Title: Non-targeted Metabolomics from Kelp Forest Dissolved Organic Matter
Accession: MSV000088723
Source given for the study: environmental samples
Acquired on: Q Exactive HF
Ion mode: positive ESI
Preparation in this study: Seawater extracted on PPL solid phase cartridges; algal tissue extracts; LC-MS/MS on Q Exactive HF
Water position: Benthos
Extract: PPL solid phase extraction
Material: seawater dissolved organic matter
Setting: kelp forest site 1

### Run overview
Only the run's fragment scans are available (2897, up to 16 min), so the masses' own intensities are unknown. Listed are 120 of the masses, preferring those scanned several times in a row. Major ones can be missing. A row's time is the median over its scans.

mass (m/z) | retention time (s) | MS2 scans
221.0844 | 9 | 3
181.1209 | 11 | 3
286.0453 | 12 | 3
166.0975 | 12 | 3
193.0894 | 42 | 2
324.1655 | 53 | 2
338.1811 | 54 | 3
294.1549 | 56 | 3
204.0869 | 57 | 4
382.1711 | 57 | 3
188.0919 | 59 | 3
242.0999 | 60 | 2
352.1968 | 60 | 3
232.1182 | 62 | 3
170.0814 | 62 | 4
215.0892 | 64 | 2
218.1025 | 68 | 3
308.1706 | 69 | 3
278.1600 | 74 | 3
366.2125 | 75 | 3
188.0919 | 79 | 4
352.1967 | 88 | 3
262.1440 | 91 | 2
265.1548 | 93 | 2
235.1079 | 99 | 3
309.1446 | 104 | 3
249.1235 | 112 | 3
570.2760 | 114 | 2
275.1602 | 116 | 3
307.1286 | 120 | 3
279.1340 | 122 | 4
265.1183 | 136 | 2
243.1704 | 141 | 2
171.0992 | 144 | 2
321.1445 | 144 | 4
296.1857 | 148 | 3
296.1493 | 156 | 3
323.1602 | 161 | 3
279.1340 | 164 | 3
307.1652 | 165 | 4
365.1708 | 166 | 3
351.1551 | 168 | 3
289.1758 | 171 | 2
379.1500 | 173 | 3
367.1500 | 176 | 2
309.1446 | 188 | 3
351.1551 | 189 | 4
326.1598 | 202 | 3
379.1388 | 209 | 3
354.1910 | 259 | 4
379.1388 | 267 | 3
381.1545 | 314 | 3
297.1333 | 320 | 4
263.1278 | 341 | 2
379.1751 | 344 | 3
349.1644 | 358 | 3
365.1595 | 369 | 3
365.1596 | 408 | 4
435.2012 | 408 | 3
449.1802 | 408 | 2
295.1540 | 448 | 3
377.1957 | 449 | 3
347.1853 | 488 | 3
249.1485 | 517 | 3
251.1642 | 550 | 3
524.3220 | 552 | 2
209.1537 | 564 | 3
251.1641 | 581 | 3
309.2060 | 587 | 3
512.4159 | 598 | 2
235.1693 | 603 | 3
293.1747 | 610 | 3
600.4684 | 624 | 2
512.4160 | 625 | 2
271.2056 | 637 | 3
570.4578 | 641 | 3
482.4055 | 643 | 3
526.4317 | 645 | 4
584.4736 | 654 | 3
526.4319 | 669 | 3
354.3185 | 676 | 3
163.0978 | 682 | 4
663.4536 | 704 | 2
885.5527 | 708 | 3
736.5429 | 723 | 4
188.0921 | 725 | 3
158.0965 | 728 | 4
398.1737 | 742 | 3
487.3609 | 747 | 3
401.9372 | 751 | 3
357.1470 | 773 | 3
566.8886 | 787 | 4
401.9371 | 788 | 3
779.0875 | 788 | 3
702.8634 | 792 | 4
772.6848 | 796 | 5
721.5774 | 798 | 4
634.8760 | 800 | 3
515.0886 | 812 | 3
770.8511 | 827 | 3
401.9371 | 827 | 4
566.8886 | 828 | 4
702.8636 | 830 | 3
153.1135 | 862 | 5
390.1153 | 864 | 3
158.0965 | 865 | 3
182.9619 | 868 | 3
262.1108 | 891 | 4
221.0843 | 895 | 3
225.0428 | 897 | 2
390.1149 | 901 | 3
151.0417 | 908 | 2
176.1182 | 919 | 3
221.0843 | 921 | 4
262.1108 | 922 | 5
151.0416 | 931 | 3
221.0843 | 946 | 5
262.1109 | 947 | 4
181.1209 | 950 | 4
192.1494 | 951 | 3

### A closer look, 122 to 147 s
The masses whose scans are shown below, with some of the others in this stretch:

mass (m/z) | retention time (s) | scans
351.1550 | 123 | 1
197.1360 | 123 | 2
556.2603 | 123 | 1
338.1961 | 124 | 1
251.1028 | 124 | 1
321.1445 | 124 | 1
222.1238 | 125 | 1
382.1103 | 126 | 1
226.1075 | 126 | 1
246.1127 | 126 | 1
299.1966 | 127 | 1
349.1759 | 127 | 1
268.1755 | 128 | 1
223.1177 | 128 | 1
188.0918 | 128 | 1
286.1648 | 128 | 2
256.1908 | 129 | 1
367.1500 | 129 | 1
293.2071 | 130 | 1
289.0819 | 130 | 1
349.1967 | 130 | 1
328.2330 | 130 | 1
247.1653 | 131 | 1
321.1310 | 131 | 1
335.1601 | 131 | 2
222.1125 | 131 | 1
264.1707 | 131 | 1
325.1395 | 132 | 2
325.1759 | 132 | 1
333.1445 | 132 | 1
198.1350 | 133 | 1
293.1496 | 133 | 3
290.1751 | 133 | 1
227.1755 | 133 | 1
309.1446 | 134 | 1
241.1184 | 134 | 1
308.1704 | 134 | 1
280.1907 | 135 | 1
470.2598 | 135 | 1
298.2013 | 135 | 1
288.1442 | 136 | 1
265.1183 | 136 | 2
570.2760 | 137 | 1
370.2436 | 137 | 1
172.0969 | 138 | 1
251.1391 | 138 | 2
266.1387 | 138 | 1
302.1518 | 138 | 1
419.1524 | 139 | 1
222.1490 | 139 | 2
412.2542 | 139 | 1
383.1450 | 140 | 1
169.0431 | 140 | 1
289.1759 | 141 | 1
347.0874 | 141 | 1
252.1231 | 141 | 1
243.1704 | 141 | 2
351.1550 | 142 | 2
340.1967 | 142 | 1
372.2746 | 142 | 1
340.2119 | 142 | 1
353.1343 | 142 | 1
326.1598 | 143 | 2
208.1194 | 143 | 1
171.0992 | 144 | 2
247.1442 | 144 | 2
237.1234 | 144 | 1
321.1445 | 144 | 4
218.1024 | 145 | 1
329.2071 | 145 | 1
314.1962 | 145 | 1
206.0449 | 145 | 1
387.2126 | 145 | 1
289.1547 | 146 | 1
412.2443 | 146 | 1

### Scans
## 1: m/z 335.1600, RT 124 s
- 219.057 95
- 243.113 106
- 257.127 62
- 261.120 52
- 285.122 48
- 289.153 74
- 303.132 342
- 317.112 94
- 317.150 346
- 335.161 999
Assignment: Likely formula C17H22N2O5 ([M+H]+, ion C17H23N2O5+).

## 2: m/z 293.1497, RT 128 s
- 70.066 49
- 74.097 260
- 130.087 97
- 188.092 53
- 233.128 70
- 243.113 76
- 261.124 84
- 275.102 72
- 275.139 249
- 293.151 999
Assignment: Composition C15H21N2O4+; not identified further. Confidence 0.99.
Peak formulas, by exact mass:
293.151: C15H21N2O4+ precursor
275.139: C15H19N2O3+ (loss of H2O)
261.124: C14H17N2O3+ (loss of CH4O)
243.113: C14H15N2O2+
233.128: C13H17N2O2+ (loss of C2H4O2)
188.092: C8H14NO4+
130.087: C6H12NO2+
74.097: C4H12N+
70.066: C4H8N+

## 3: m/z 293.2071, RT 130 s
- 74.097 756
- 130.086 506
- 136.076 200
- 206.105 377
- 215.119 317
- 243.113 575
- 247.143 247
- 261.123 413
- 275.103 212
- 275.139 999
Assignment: Small ions: 130.086 C6H12NO2+.

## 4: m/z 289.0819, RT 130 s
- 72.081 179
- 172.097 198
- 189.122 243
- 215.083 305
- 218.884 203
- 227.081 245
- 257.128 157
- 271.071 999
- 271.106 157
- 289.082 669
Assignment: Ion formula probably C14H13N2O5+.

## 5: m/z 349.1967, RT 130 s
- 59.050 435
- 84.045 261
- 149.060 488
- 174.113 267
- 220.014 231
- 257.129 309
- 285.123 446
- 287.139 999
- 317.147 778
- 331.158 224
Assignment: Small ions: 174.113 C8H16NO3+, 84.045 C4H6NO+. Often a marker: 84.045 (glutamate or glutamine fragment); isomers are possible.

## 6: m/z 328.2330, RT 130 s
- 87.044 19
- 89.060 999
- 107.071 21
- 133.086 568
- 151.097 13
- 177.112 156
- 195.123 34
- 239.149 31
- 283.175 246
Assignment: Tentatively CCOCCOCCOCCOCCOCCOCCO (C14H30O7, [M+NH4]+). Confidence 0.63. Class: Organooxygen compounds.
Peak formulas, by exact mass:
283.175: C12H27O7+ (loss of C2H7N)
177.112: C8H17O4+
133.086: C6H13O3+
89.060: C4H9O2+
Candidates for C14H30O7 [M+NH4]+, with the chance of each:
0.63 CCOCCOCCOCCOCCOCCOCCO
0.37 not listed

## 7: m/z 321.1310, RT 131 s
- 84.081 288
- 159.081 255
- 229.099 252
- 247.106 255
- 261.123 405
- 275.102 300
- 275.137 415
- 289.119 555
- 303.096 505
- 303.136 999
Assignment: Small ions: 84.081 C5H10N+. Often a marker: 84.081 (lysine or pipecolate immonium); isomers are possible.

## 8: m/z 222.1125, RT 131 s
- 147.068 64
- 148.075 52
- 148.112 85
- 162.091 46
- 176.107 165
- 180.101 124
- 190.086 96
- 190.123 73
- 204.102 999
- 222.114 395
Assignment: Likely formula C12H15NO3 ([M+H]+, ion C12H16NO3+). Confidence 0.88.
Peak formulas, by exact mass:
222.114: C12H16NO3+ precursor
204.102: C12H14NO2+ (loss of H2O)
190.086: C11H12NO2+ (loss of CH4O)
180.101: C10H14NO2+ (loss of C2H2O)
176.107: C11H14NO+ (loss of CH2O2)
148.112: C10H14N+ (loss of C2H2O3)
148.075: C9H10NO+ (loss of C3H6O2)

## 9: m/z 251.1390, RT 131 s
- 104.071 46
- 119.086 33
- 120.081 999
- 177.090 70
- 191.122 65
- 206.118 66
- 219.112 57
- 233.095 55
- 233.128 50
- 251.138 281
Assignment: Likely formula C13H18N2O3 ([M+H]+, ion C13H19N2O3+). Confidence 0.92.
Peak formulas, by exact mass:
251.138: C13H19N2O3+ precursor
233.128: C13H17N2O2+ (loss of H2O)
206.118: C12H16NO2+ (loss of CH3NO)
177.090: C11H13O2+ (loss of C2H6N2O)
120.081: C8H10N+
104.071: C4H10NO2+
Candidates for C13H18N2O3 [M+H]+, with the chance of each:
0.13 COC(=O)C(C)NC(=O)C(N)Cc1ccccc1
0.87 not listed

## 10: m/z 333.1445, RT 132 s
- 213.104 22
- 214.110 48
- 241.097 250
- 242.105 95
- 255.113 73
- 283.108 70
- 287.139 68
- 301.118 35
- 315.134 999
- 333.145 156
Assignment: Composition C17H21N2O5+; not identified further. Confidence 1.00.
Peak formulas, by exact mass:
333.145: C17H21N2O5+ precursor
315.134: C17H19N2O4+ (loss of H2O)
287.139: C16H19N2O3+ (loss of CH2O2)
283.108: C16H15N2O3+
255.113: C15H15N2O2+ (loss of C2H6O3)
241.097: C14H13N2O2+ (loss of C3H8O3)

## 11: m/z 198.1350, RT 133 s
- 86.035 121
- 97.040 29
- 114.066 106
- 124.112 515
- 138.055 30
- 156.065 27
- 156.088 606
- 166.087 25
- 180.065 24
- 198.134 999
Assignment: Likely formula C8H15N5O ([M+H]+, ion C8H16N5O+). Confidence 0.97.
Peak formulas, by exact mass:
198.134: C8H16N5O+ precursor
156.088: C5H10N5O+ (loss of C3H6)
114.066: C4H8N3O+ (loss of C4H8N2)
97.040: C4H5N2O+
Candidates for C8H15N5O [M+H]+, with the chance of each:
0.13 Atrazine-2-hydroxy, CCNc1nc(O)nc(NC(C)C)n1
0.87 not listed

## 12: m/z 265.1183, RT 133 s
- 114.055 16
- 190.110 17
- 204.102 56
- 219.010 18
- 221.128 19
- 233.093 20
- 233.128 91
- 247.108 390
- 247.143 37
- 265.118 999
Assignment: Ion formula probably C13H17N2O4+. Confidence 0.81.
Peak formulas, by exact mass:
265.118: C13H17N2O4+ precursor
247.108: C13H15N2O3+ (loss of H2O)
233.093: C12H13N2O3+ (loss of CH4O)
204.102: C12H14NO2+ (loss of CH3NO2)
114.055: C5H8NO2+

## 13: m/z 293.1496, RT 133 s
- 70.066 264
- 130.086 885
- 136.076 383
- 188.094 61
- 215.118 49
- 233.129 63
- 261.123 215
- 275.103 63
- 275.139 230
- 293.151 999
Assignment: Composition C15H21N2O4+; not identified further. Confidence 1.00.
Peak formulas, by exact mass:
293.151: C15H21N2O4+ precursor
275.139: C15H19N2O3+ (loss of H2O)
261.123: C14H17N2O3+ (loss of CH4O)
233.129: C13H17N2O2+ (loss of C2H4O2)
215.118: C13H15N2O+ (loss of C2H6O3)
136.076: C8H10NO+
130.086: C6H12NO2+
70.066: C4H8N+

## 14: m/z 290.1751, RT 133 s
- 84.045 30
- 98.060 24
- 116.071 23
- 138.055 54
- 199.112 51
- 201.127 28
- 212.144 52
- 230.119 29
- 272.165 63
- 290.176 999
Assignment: Composition C17H24NO3+; not identified further. Confidence 0.92.
Peak formulas, by exact mass:
290.176: C17H24NO3+ precursor
272.165: C17H22NO2+ (loss of H2O)
230.119: C14H16NO2+ (loss of C3H8O)
212.144: C15H18N+ (loss of C2H6O3)
201.127: C14H17O+ (loss of C3H7NO2)
199.112: C14H15O+ (loss of C3H9NO2)
138.055: C7H8NO2+
116.071: C5H10NO2+
98.060: C5H8NO+
84.045: C4H6NO+

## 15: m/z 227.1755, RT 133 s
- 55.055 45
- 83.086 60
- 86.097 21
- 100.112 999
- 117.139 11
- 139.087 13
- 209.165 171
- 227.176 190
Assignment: Composition C12H23N2O2+; not identified further. Confidence 1.00.
Peak formulas, by exact mass:
227.176: C12H23N2O2+ precursor
209.165: C12H21N2O+ (loss of H2O)
100.112: C6H14N+
83.086: C6H11+
55.055: C4H7+

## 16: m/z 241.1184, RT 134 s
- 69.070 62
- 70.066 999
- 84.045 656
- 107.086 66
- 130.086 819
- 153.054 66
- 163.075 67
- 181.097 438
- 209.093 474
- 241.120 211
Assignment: Composition C11H17N2O4+; not identified further. May be an in-source fragment. Confidence 1.00.
Peak formulas, by exact mass:
241.120: C11H17N2O4+ precursor
209.093: C10H13N2O3+ (loss of CH4O)
181.097: C9H13N2O2+ (loss of C2H4O2)
163.075: C10H11O2+ (loss of CH6N2O2)
153.054: C8H9O3+ (loss of C3H8N2O)
130.086: C6H12NO2+
107.086: C8H11+
84.045: C4H6NO+
70.066: C4H8N+
69.070: C5H9+

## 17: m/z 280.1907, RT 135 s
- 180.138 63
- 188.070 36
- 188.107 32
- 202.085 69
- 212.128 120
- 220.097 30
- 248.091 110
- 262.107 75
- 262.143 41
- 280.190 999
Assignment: Ion formula probably C16H26NO3+.

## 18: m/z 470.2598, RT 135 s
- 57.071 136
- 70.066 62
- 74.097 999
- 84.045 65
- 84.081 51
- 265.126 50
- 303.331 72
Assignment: Small ions: 84.081 C5H10N+, 70.066 C4H8N+.

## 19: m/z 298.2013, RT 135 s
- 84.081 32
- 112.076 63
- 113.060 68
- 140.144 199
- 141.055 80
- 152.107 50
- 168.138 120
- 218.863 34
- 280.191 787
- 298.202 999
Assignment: Composition C16H28NO4+; not identified further. Confidence 0.99.
Peak formulas, by exact mass:
298.202: C16H28NO4+ precursor
280.191: C16H26NO3+ (loss of H2O)
168.138: C10H18NO+
152.107: C9H14NO+
141.055: C7H9O3+
140.144: C9H18N+
113.060: C6H9O2+
112.076: C6H10NO+
84.081: C5H10N+

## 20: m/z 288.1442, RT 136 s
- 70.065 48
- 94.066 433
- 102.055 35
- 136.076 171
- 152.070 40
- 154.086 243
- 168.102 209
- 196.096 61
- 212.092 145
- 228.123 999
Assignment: Likely formula C13H21NO6 ([M+H]+, ion C13H22NO6+). Confidence 0.74.
Peak formulas, by exact mass:
228.123: C11H18NO4+ (loss of C2H4O2)
212.092: C10H14NO4+ (loss of C3H8O2)
196.096: C10H14NO3+ (loss of C3H8O3)
168.102: C9H14NO2+
154.086: C8H12NO2+
152.070: C8H10NO2+
136.076: C8H10NO+
94.066: C6H8N+
70.065: C4H8N+

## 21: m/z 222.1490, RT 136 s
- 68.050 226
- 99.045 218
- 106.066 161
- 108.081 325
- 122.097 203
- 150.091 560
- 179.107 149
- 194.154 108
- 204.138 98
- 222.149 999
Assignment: Composition C13H20NO2+; not identified further. Confidence 1.00.
Peak formulas, by exact mass:
222.149: C13H20NO2+ precursor
204.138: C13H18NO+ (loss of H2O)
194.154: C12H20NO+ (loss of CO)
179.107: C11H15O2+ (loss of C2H5N)
150.091: C9H12NO+ (loss of C4H8O)
122.097: C8H12N+
108.081: C7H10N+
106.066: C7H8N+
99.045: C5H7O2+
68.050: C4H6N+

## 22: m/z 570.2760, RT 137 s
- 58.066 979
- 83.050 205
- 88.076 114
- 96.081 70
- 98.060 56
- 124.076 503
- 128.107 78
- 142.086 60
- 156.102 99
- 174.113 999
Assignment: Ion formula probably C24H44NO14+. Confidence 0.67.
Peak formulas, by exact mass:
174.113: C8H16NO3+
156.102: C8H14NO2+
142.086: C7H12NO2+
128.107: C7H14NO+
124.076: C7H10NO+
98.060: C5H8NO+
96.081: C6H10N+
88.076: C4H10NO+
83.050: C5H7O+
58.066: C3H8N+

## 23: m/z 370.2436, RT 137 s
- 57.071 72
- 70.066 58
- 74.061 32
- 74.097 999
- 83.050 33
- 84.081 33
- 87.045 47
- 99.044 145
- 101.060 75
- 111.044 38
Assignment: Small ions: 101.060 C5H9O2+, 99.044 C5H7O2+.

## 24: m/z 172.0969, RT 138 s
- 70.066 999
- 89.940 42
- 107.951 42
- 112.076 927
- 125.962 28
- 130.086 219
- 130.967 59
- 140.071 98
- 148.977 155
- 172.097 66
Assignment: Composition C8H14NO3+; not identified further. Confidence 1.00.
Peak formulas, by exact mass:
172.097: C8H14NO3+ precursor
140.071: C7H10NO2+ (loss of CH4O)
130.086: C6H12NO2+ (loss of C2H2O)
112.076: C6H10NO+ (loss of C2H4O2)
70.066: C4H8N+

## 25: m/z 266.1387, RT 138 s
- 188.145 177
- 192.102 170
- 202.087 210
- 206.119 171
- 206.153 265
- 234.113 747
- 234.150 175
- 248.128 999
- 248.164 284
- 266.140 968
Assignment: Composition C14H20NO4+; not identified further. Confidence 1.00.
Peak formulas, by exact mass:
266.140: C14H20NO4+ precursor
248.128: C14H18NO3+ (loss of H2O)
234.113: C13H16NO3+ (loss of CH4O)
206.119: C12H16NO2+ (loss of C2H4O2)
202.087: C12H12NO2+
192.102: C11H14NO2+ (loss of C3H6O2)
188.145: C13H18N+ (loss of CH2O4)

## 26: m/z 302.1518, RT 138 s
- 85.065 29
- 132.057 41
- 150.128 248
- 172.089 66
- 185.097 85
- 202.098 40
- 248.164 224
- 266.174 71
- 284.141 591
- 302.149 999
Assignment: Neutral losses: H2O to 284.141. Small ions: 150.128 C10H16N+. Candidate ion formulas, none certain: C15H25ClNO3+ 0.18.

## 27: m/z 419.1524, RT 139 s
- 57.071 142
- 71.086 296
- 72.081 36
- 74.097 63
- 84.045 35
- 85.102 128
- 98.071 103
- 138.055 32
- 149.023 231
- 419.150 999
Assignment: Small ions: 149.023 C8H5O3+, 85.102 C6H13+, 84.045 C4H6NO+, 74.097 C4H12N+, 72.081 C4H10N+. Often a marker: 149.023 (phthalate); isomers are possible.

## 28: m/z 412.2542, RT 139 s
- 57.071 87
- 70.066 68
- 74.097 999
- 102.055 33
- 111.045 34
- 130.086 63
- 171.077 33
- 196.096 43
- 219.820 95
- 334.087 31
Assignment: Small ions: 130.086 C6H12NO2+, 74.097 C4H12N+. Candidate ion formulas, none certain: C18H38NO9+ 0.51.

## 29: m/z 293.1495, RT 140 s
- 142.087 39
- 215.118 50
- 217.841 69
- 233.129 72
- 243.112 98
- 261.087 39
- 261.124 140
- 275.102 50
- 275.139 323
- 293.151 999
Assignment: Composition C15H21N2O4+; not identified further.

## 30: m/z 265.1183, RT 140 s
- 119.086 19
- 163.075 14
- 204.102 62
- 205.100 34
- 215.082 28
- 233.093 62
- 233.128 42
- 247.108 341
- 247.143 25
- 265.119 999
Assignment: Likely formula C13H16N2O4 ([M+H]+, ion C13H17N2O4+). Confidence 0.71.
Peak formulas, by exact mass:
265.119: C13H17N2O4+ precursor
247.108: C13H15N2O3+ (loss of H2O)
233.093: C12H13N2O3+ (loss of CH4O)
215.082: C12H11N2O2+
204.102: C12H14NO2+ (loss of CH3NO2)
119.086: C9H11+

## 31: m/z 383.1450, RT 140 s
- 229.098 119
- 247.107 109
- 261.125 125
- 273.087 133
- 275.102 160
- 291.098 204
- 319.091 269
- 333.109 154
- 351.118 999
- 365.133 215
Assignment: Unassigned.

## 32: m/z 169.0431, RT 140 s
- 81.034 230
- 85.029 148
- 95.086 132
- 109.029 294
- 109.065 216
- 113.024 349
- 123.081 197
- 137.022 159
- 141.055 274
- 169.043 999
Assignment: Small ions: 109.065 C7H9O+, 81.034 C5H5O+.

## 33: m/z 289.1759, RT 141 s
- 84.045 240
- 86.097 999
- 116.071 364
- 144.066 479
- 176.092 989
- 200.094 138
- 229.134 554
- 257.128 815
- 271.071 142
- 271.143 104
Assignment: Ion formula probably C13H25N2O5+. This spectrum alone may not be enough to confirm it. Confidence 0.80.
Peak formulas, by exact mass:
176.092: C7H14NO4+
144.066: C6H10NO3+
116.071: C5H10NO2+
86.097: C5H12N+
84.045: C4H6NO+

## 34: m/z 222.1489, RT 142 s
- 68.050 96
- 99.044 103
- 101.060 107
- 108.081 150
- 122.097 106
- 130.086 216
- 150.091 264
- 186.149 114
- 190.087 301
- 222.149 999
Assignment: Composition C13H20NO2+; not identified further. Confidence 0.99.
Peak formulas, by exact mass:
222.149: C13H20NO2+ precursor
150.091: C9H12NO+ (loss of C4H8O)
130.086: C6H12NO2+ (loss of C7H8)
122.097: C8H12N+
108.081: C7H10N+
101.060: C5H9O2+
99.044: C5H7O2+
68.050: C4H6N+

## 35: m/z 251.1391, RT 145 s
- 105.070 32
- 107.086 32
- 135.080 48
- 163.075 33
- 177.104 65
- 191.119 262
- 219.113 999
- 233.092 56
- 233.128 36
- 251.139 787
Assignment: Likely formula C13H18N2O3 ([M+H]+, ion C13H19N2O3+). Confidence 0.75.
Peak formulas, by exact mass:
251.139: C13H19N2O3+ precursor
219.113: C12H15N2O2+ (loss of CH4O)
191.119: C11H15N2O+ (loss of C2H4O2)
135.080: C9H11O+
Candidates for C13H18N2O3 [M+H]+, with the chance of each:
0.12 Lacosamide, COCC(NC(C)=O)C(=O)NCc1ccccc1
0.88 not listed

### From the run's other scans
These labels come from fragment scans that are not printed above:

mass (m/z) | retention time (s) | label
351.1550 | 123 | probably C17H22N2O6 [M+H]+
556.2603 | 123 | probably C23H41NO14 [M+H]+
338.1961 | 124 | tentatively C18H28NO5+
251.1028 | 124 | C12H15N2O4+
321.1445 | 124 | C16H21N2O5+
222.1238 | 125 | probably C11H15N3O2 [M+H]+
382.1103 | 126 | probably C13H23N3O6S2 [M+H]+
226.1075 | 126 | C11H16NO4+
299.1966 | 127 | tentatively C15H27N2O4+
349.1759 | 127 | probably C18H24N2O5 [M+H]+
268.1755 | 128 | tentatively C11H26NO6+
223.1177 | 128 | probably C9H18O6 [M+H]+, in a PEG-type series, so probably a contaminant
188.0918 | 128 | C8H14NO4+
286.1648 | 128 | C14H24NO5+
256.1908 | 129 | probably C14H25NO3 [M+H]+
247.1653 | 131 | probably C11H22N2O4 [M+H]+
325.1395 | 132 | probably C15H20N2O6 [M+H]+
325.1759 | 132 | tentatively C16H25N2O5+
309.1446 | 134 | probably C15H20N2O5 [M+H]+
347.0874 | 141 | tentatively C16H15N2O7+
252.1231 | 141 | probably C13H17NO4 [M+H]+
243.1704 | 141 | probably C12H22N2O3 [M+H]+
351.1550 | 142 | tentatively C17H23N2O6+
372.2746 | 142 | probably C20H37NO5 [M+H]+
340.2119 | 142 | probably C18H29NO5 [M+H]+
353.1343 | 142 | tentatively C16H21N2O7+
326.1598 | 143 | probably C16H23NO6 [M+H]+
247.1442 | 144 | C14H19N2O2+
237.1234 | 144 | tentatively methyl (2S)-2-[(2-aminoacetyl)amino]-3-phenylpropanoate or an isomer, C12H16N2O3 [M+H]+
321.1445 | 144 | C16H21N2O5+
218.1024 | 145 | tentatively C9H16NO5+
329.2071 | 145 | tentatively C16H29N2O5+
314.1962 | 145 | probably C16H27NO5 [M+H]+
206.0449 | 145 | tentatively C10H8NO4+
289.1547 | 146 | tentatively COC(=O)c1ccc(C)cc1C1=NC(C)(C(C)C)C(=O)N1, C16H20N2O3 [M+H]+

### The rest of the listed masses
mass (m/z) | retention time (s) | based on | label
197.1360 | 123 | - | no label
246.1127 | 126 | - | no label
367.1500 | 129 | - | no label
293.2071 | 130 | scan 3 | no label
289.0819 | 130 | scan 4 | tentatively C14H13N2O5+
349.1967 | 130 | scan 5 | no label
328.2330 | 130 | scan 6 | tentatively CCOCCOCCOCCOCCOCCOCCO, C14H30O7 [M+NH4]+, usually a lab contaminant
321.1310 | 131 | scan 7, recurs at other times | no label (perhaps background, or a peak's tail)
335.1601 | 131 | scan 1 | probably C17H22N2O5 [M+H]+
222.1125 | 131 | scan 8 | probably C12H15NO3 [M+H]+
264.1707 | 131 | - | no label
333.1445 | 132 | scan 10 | C17H21N2O5+
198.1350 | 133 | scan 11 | probably C8H15N5O [M+H]+
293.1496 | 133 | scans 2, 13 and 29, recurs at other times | C15H21N2O4+ (perhaps background, or a peak's tail)
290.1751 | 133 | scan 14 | C17H24NO3+
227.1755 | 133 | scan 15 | C12H23N2O2+
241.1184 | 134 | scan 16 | C11H17N2O4+
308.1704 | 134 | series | likely an ethoxylated polymer, in a series 44.026 Da apart in neutral mass
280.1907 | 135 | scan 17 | tentatively C16H26NO3+
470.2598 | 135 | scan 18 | no label
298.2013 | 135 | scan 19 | C16H28NO4+
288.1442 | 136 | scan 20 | probably C13H21NO6 [M+H]+
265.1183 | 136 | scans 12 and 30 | probably C13H16N2O4 [M+H]+
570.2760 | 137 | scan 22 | tentatively C24H44NO14+
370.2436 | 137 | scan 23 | no label
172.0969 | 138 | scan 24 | C8H14NO3+
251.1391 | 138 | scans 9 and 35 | probably C13H18N2O3 [M+H]+
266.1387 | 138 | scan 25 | C14H20NO4+
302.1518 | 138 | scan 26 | no label
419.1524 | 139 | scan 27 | no label
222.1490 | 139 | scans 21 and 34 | C13H20NO2+
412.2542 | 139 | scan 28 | no label
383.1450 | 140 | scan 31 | no label
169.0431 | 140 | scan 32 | no label
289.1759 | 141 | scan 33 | tentatively C13H25N2O5+
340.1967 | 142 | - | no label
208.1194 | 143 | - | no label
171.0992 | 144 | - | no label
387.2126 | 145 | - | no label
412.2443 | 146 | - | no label